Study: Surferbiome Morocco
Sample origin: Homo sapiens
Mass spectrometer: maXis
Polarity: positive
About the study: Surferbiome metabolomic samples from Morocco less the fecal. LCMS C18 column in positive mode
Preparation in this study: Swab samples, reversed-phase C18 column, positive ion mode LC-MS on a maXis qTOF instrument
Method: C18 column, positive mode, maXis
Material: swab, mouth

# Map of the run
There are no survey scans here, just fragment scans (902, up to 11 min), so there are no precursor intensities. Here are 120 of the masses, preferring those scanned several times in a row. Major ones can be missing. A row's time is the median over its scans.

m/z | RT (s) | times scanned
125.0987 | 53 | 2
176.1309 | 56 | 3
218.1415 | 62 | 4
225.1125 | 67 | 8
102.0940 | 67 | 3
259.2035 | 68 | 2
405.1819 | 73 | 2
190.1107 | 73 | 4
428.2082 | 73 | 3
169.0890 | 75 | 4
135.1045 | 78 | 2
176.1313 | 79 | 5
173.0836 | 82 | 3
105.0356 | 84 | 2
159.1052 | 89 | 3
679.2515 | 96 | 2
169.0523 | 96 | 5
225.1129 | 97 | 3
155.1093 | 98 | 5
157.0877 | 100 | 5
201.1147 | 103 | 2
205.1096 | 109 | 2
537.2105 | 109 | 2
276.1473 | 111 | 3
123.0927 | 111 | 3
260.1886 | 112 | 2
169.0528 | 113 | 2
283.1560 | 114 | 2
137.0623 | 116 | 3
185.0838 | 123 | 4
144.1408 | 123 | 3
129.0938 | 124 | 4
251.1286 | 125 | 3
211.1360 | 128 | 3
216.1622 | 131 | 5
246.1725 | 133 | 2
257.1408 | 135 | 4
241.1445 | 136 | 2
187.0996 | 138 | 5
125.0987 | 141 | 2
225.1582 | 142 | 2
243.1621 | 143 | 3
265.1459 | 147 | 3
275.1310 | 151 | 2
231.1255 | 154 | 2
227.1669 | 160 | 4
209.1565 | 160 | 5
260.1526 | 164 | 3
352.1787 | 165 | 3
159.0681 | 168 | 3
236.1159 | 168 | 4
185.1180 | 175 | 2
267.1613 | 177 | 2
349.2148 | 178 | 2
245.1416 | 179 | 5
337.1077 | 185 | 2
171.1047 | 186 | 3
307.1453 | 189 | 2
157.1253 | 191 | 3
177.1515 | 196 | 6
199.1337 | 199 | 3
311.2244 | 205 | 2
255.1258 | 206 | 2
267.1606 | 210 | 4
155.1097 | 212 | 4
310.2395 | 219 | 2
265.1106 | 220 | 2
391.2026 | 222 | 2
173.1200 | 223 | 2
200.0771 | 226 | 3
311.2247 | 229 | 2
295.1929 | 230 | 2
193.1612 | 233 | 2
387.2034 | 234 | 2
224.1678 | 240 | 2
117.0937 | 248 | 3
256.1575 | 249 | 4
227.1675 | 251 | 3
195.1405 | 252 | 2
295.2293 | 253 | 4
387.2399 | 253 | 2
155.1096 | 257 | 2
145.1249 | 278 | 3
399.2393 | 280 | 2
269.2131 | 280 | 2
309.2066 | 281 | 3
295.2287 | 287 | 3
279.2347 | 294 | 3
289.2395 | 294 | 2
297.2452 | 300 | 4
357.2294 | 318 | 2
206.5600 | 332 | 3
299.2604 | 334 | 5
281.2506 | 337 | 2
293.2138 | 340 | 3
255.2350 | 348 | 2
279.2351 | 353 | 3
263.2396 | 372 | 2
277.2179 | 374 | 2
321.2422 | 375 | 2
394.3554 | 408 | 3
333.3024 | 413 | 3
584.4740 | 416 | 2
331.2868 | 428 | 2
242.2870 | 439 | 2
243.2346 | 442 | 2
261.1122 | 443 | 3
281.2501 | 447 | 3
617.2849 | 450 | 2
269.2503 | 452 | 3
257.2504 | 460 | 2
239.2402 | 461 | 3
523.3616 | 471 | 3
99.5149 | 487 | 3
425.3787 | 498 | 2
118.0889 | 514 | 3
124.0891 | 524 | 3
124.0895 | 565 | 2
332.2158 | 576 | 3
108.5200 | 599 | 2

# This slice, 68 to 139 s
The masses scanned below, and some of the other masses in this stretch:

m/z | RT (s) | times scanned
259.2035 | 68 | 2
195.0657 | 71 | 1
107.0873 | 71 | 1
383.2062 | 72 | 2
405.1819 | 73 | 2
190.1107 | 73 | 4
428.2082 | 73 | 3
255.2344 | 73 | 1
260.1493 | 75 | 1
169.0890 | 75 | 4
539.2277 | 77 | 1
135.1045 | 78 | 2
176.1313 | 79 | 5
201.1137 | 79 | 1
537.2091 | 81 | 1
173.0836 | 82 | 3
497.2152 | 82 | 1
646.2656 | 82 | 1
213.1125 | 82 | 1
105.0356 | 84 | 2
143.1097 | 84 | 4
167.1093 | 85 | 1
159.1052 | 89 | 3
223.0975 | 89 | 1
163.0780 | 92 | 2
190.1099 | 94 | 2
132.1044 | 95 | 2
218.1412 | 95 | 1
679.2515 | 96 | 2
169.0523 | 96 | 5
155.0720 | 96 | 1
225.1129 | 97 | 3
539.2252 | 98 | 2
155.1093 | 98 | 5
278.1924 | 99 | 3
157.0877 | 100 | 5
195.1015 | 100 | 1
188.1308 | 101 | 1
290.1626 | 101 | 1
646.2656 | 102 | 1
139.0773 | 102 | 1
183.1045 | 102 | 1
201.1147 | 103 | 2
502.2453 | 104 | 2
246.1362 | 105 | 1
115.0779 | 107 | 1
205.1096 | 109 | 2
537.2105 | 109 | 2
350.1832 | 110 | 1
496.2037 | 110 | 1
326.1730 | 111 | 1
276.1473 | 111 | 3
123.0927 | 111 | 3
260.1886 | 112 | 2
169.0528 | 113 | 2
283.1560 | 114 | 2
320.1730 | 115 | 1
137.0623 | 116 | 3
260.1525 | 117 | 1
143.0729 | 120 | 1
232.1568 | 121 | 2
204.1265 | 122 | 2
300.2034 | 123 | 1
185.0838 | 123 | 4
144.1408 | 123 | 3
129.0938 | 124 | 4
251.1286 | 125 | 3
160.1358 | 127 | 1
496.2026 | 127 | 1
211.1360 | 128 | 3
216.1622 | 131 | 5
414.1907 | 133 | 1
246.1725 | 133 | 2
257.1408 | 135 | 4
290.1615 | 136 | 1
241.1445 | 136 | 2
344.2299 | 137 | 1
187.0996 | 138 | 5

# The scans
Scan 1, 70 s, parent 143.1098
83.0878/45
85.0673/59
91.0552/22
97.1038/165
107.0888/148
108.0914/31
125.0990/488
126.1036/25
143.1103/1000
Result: Precursor loses H2O to 125.0990, 2 H2O to 107.0888, CH2O2 to 97.1038. By mass alone: 83.0878 C6H11+. No confident formula. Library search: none.

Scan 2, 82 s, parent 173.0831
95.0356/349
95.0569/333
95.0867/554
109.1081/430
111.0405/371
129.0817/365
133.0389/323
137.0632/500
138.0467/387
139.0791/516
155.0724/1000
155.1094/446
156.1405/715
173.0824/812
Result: Best ion formula, uncertain: C8H13O4+. Some main peaks are unassigned, so the spectrum may be mixed.

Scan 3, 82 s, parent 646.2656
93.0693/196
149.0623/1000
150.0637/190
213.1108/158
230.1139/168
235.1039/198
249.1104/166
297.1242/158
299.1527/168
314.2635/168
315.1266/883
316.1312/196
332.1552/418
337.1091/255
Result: Tentatively Diethylene glycol dibenzoate, O=C(OCCOCCOC(=O)c1ccccc1)c1ccccc1 or a related isomer (C18H18O5, [2M+NH4]+). This ion alone may not settle the call. Confidence 0.52.
Annotated peaks: 93.0693 C7H9+; 149.0623 C9H9O2+; 299.1527 C15H23O6+; 315.1266 C18H19O5+; 337.1091 C20H17O5+

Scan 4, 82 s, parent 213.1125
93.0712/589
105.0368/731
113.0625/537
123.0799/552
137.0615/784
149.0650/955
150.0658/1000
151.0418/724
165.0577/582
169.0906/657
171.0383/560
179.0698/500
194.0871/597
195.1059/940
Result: By mass alone: 93.0712 C7H9+. No confident formula. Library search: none.

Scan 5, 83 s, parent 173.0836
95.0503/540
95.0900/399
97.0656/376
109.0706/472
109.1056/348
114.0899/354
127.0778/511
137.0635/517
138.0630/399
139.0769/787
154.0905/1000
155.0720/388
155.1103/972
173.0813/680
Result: Best ion formula, uncertain: C8H13O4+. This scan alone may not settle the call. Some main peaks are unassigned, so the spectrum may be mixed.

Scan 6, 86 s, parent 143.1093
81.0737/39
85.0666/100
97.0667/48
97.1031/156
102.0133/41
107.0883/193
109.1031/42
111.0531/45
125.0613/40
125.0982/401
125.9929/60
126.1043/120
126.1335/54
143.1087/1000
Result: Composition C8H15O2+; not identified further. This scan alone may not settle the call. Confidence 0.91.
Ranked candidates for C8H14O2 [M+H]+: CCCC1CCCC(=O)O1 (19%); gamma-Octanolactone, CCCCC1CCC(=O)O1 (3%); 6,7-dimethyloxepan-2-one, CC1CCCC(=O)OC1C (3%); other (75%)
Annotated peaks: 85.0666 C5H9O+ (C3H6O lost); 97.0667 C6H9O+ (C2H6O lost); 97.1031 C7H13+ (CH2O2 lost); 125.0982 C8H13O+ (H2O lost); 143.1087 precursor

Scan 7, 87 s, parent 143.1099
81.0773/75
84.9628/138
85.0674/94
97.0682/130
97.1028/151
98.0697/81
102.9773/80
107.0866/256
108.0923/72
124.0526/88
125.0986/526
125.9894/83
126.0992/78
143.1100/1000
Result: Precursor loses H2O to 125.0986, C2H6O to 97.0682. By mass alone: 125.0986 C8H13O+, 97.1028 C7H13+. No confident formula. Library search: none.

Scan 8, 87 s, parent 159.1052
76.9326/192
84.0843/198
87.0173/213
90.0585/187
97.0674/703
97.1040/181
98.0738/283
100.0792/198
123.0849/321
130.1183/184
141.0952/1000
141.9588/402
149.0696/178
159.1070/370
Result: Precursor loses H2O to 141.0952, 2 H2O to 123.0849. No confident formula. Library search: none.

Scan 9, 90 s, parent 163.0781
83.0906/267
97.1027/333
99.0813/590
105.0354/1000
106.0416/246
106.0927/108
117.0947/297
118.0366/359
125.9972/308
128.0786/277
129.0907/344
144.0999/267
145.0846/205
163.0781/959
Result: Best ion formula, uncertain: C10H11O2+. This scan alone may not settle the call.

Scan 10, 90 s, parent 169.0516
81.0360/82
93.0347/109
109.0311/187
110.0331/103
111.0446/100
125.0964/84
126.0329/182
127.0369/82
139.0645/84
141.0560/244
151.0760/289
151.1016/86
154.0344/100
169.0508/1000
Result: Best ion formula, uncertain: C8H9O4+.

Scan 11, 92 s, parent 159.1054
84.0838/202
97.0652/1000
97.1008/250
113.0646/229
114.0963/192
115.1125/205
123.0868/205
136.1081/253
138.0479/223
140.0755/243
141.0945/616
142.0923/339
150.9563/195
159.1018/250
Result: Precursor loses H2O to 141.0945, C2H6O to 113.0646. By mass alone: 97.1008 C7H13+. No confident formula. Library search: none.

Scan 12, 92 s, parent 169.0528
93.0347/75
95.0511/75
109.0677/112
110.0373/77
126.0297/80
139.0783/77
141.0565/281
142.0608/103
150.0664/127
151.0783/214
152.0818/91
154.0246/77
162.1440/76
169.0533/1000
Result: Precursor loses C2H2O3 to 95.0511. No confident formula. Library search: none.

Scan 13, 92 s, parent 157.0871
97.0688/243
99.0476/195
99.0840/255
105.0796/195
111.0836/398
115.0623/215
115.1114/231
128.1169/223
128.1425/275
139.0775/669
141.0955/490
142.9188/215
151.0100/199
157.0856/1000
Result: Best ion formula, uncertain: C8H13O3+. Some main peaks are unassigned, so the spectrum may be mixed.

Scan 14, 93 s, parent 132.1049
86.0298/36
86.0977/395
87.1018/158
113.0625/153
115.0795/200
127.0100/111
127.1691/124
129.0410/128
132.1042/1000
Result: Precursor loses NH3 to 115.0795. By mass alone: 86.0977 C5H12N+. Possible markers: 86.0977 (leucine or isoleucine immonium). No confident formula. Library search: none.

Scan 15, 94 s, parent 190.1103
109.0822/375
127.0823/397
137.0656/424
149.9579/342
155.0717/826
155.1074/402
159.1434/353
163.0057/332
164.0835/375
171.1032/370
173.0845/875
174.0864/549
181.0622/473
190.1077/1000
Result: Best ion formula, uncertain: C8H16NO4+. This scan alone may not settle the call. Some main peaks are unassigned, so the spectrum may be mixed.

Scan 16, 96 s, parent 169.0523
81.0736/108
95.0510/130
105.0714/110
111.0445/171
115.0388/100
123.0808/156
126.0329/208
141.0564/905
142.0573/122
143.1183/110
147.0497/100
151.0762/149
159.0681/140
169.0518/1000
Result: Best ion formula, uncertain: C8H9O4+. This scan alone may not settle the call. Confidence 0.82.
Ranked candidates for C8H8O4 [M+H]+: 2,6-Dimethoxyquinone, COC1=CC(=O)C=C(OC)C1=O (5%); 4,5-dimethoxycyclohexa-3,5-diene-1,2-dione, COC1=CC(=O)C(=O)C=C1OC (5%); 5-Hydroxyvanillin, COc1cc(C=O)cc(O)c1O (4%); other (86%)
Annotated peaks: 95.0510 C6H7O+ (C2H2O3 lost); 111.0445 C6H7O2+ (C2H2O2 lost); 115.0388 C5H7O3+ (C3H2O lost); 141.0564 C7H9O3+ (CO lost); 169.0518 precursor

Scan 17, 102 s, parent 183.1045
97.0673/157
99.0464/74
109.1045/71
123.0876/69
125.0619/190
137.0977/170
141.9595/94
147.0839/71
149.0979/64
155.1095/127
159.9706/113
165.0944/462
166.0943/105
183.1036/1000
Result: Composition C10H15O3+; not identified further. This scan alone may not settle the call.

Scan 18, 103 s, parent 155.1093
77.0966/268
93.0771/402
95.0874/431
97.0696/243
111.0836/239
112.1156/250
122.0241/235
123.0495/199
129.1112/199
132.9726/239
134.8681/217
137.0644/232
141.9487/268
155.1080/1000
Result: Best ion formula, uncertain: C9H15O2+. This scan alone may not settle the call. Some main peaks are unassigned, so the spectrum may be mixed.

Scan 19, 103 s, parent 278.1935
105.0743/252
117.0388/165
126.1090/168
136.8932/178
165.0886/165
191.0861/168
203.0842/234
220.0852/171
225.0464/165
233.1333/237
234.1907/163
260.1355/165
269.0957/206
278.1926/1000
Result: Best ion formula, uncertain: C20H24N+. This scan alone may not settle the call. Some main peaks are unassigned, so the spectrum may be mixed.

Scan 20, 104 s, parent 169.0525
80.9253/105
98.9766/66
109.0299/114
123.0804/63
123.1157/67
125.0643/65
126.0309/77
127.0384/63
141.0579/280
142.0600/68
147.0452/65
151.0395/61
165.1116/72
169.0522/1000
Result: Composition C8H9O4+; not identified further. This scan alone may not settle the call.

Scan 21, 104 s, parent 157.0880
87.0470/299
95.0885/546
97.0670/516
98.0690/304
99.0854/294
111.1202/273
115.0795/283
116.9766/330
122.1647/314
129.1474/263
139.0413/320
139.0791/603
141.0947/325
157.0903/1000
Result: Precursor loses C2H4O2 to 97.0670. By mass alone: 97.0670 C6H9O+. No confident formula. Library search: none.

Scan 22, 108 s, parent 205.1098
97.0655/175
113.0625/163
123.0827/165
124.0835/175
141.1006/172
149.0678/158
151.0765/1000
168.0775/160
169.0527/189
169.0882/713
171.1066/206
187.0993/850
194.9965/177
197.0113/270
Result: Best ion formula, uncertain: C9H17O5+. This scan alone may not settle the call.

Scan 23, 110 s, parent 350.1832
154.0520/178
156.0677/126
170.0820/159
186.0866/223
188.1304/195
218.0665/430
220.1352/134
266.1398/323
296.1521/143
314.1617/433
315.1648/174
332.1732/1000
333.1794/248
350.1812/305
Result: Best ion formula, uncertain: C15H28NO8+. Confidence 0.81.
Annotated peaks: 154.0520 C7H8NO3+; 156.0677 C7H10NO3+; 170.0820 C8H12NO3+; 188.1304 C9H18NO3+; 218.0665 C8H12NO6+; 220.1352 C13H18NO2+; 266.1398 C14H20NO4+; 296.1521 C15H22NO5+ (3 H2O lost); 314.1617 C15H24NO6+ (2 H2O lost); 332.1732 C15H26NO7+ (H2O lost); 350.1812 precursor

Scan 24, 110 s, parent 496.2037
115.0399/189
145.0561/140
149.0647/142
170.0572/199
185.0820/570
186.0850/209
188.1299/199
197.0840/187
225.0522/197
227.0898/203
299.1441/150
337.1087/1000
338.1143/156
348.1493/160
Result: Ion C20H34NO13+, likely [M+NH4]+ of C20H30O13; structure open. This scan alone may not settle the call. Confidence 0.75.
Annotated peaks: 115.0399 C5H7O3+; 185.0820 C9H13O4+; 188.1299 C9H18NO3+; 197.0840 C10H13O4+; 227.0898 C18H11+

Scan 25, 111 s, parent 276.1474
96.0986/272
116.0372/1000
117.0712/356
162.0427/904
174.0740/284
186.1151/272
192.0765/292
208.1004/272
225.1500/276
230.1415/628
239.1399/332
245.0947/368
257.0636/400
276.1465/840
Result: Precursor loses CH2O2 to 230.1415. By mass alone: 117.0712 C9H9+. No confident formula. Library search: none.

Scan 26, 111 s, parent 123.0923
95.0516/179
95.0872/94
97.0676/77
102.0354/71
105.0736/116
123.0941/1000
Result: Best ion formula, uncertain: C7H11N2+.

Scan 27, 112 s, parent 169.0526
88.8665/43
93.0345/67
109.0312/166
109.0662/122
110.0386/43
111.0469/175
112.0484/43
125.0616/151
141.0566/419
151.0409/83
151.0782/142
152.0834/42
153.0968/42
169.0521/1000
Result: Composition C8H9O4+; not identified further. This scan alone may not settle the call. Confidence 0.95.
Annotated peaks: 93.0345 C6H5O+ (C2H4O3 lost); 125.0616 C7H9O2+ (CO2 lost); 141.0566 C7H9O3+ (CO lost); 151.0409 C8H7O3+ (H2O lost); 169.0521 precursor

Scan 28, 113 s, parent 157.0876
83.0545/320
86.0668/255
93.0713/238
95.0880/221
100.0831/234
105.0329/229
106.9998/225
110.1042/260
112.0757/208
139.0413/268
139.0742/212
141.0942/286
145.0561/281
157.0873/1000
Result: Precursor loses CH2O2 + H2O to 93.0713. By mass alone: 95.0880 C7H11+, 93.0713 C7H9+. No confident formula. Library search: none.

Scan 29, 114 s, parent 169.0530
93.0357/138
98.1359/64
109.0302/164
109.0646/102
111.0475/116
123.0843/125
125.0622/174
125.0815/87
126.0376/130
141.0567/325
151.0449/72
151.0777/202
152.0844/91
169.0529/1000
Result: Precursor loses CO2 to 125.0622. By mass alone: 125.0622 C7H9O2+. No confident formula. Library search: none.

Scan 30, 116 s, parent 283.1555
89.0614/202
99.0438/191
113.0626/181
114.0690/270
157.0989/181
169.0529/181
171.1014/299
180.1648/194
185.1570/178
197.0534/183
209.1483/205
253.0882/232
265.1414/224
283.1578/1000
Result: Best ion formula, uncertain: C15H23O5+.

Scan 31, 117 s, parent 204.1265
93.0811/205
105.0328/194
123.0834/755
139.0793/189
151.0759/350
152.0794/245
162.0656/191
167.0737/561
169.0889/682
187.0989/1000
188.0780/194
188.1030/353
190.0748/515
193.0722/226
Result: Composition C9H18NO4+; not identified further. This scan alone may not settle the call. Some main peaks are unassigned, so the spectrum may be mixed.

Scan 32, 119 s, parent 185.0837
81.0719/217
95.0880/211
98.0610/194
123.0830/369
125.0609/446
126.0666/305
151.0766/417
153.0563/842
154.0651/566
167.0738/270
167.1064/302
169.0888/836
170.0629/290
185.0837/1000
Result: Best ion formula, uncertain: C9H13O4+.

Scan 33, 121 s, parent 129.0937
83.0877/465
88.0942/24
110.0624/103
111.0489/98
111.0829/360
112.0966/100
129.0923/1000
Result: Precursor loses H2O to 111.0829, CH2O2 to 83.0877. By mass alone: 111.0829 C7H11O+, 83.0877 C6H11+. No confident formula. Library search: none.

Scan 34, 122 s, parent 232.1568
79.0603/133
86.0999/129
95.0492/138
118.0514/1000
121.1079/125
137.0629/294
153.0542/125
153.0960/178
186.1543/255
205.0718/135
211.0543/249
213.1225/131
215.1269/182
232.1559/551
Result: Best ion formula, uncertain: C11H22NO4+. Some main peaks are unassigned, so the spectrum may be mixed.

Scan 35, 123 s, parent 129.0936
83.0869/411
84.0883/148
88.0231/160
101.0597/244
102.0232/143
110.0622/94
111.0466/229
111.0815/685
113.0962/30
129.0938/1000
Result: Precursor loses CH2O2 to 83.0869. By mass alone: 83.0869 C6H11+. No confident formula. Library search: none.

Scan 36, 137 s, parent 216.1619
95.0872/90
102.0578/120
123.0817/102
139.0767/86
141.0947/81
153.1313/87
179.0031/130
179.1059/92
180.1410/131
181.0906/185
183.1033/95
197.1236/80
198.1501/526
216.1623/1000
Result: Best ion formula, uncertain: C11H22NO3+.

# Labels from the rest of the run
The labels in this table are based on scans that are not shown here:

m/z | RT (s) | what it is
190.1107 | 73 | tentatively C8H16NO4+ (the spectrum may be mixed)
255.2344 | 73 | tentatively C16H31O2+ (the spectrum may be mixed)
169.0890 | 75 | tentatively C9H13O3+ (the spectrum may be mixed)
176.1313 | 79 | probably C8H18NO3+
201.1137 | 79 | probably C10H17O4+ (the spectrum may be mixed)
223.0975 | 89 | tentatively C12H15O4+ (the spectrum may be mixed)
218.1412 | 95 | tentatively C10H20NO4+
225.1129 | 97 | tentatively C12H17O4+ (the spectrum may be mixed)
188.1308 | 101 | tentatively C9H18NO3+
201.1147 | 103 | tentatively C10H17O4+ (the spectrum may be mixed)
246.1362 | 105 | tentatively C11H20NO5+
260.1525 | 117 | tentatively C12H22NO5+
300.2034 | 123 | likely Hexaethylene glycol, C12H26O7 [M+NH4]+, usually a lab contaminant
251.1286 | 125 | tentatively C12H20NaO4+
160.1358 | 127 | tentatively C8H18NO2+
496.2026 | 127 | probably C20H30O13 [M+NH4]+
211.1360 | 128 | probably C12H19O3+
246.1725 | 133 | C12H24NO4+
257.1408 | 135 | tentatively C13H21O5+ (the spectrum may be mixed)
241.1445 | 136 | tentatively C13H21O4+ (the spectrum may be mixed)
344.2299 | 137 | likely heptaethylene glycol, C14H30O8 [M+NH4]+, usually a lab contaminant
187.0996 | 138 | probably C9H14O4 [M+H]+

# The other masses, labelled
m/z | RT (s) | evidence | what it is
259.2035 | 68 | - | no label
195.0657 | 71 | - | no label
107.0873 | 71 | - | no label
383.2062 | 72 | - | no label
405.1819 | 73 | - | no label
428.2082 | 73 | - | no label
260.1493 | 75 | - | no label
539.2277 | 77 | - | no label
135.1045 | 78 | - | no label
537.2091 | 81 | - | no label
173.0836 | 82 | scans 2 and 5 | tentatively C8H13O4+ (the spectrum may be mixed)
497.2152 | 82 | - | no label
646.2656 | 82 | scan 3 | tentatively Diethylene glycol dibenzoate or an isomer, C18H18O5 [2M+NH4]+, usually a lab contaminant
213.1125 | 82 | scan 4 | no label
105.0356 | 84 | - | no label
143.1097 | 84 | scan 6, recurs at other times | probably C8H15O2+ (perhaps background, or a peak's tail)
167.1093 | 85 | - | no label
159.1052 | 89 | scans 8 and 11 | no label
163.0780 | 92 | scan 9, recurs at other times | tentatively C10H11O2+ (perhaps background, or a peak's tail)
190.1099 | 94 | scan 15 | tentatively C8H16NO4+ (the spectrum may be mixed)
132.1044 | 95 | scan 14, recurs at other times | no label (perhaps background, or a peak's tail)
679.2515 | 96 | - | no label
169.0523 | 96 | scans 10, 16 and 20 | tentatively C8H9O4+
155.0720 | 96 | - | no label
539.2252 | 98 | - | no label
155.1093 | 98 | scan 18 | tentatively C9H15O2+ (the spectrum may be mixed)
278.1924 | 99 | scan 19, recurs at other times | tentatively C20H24N+ (the spectrum may be mixed) (perhaps background, or a peak's tail)
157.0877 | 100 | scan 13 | tentatively C8H13O3+ (the spectrum may be mixed)
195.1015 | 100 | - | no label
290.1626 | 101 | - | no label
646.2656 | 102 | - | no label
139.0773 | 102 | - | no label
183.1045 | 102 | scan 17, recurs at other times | probably C10H15O3+ (perhaps background, or a peak's tail)
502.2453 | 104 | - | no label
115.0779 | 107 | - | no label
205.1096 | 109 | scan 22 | tentatively C9H17O5+
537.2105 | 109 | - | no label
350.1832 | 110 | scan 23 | tentatively C15H28NO8+
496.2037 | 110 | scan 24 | probably C20H30O13 [M+NH4]+
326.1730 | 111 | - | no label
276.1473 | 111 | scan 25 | no label
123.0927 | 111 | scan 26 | tentatively C7H11N2+
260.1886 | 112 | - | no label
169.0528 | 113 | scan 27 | probably C8H9O4+
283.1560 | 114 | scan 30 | tentatively C15H23O5+
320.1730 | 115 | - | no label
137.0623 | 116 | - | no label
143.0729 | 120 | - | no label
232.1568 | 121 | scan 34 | tentatively C11H22NO4+ (the spectrum may be mixed)
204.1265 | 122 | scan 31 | probably C9H18NO4+ (the spectrum may be mixed)
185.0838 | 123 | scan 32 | tentatively C9H13O4+
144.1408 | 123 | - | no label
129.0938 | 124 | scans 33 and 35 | no label
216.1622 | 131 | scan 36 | tentatively C11H22NO3+
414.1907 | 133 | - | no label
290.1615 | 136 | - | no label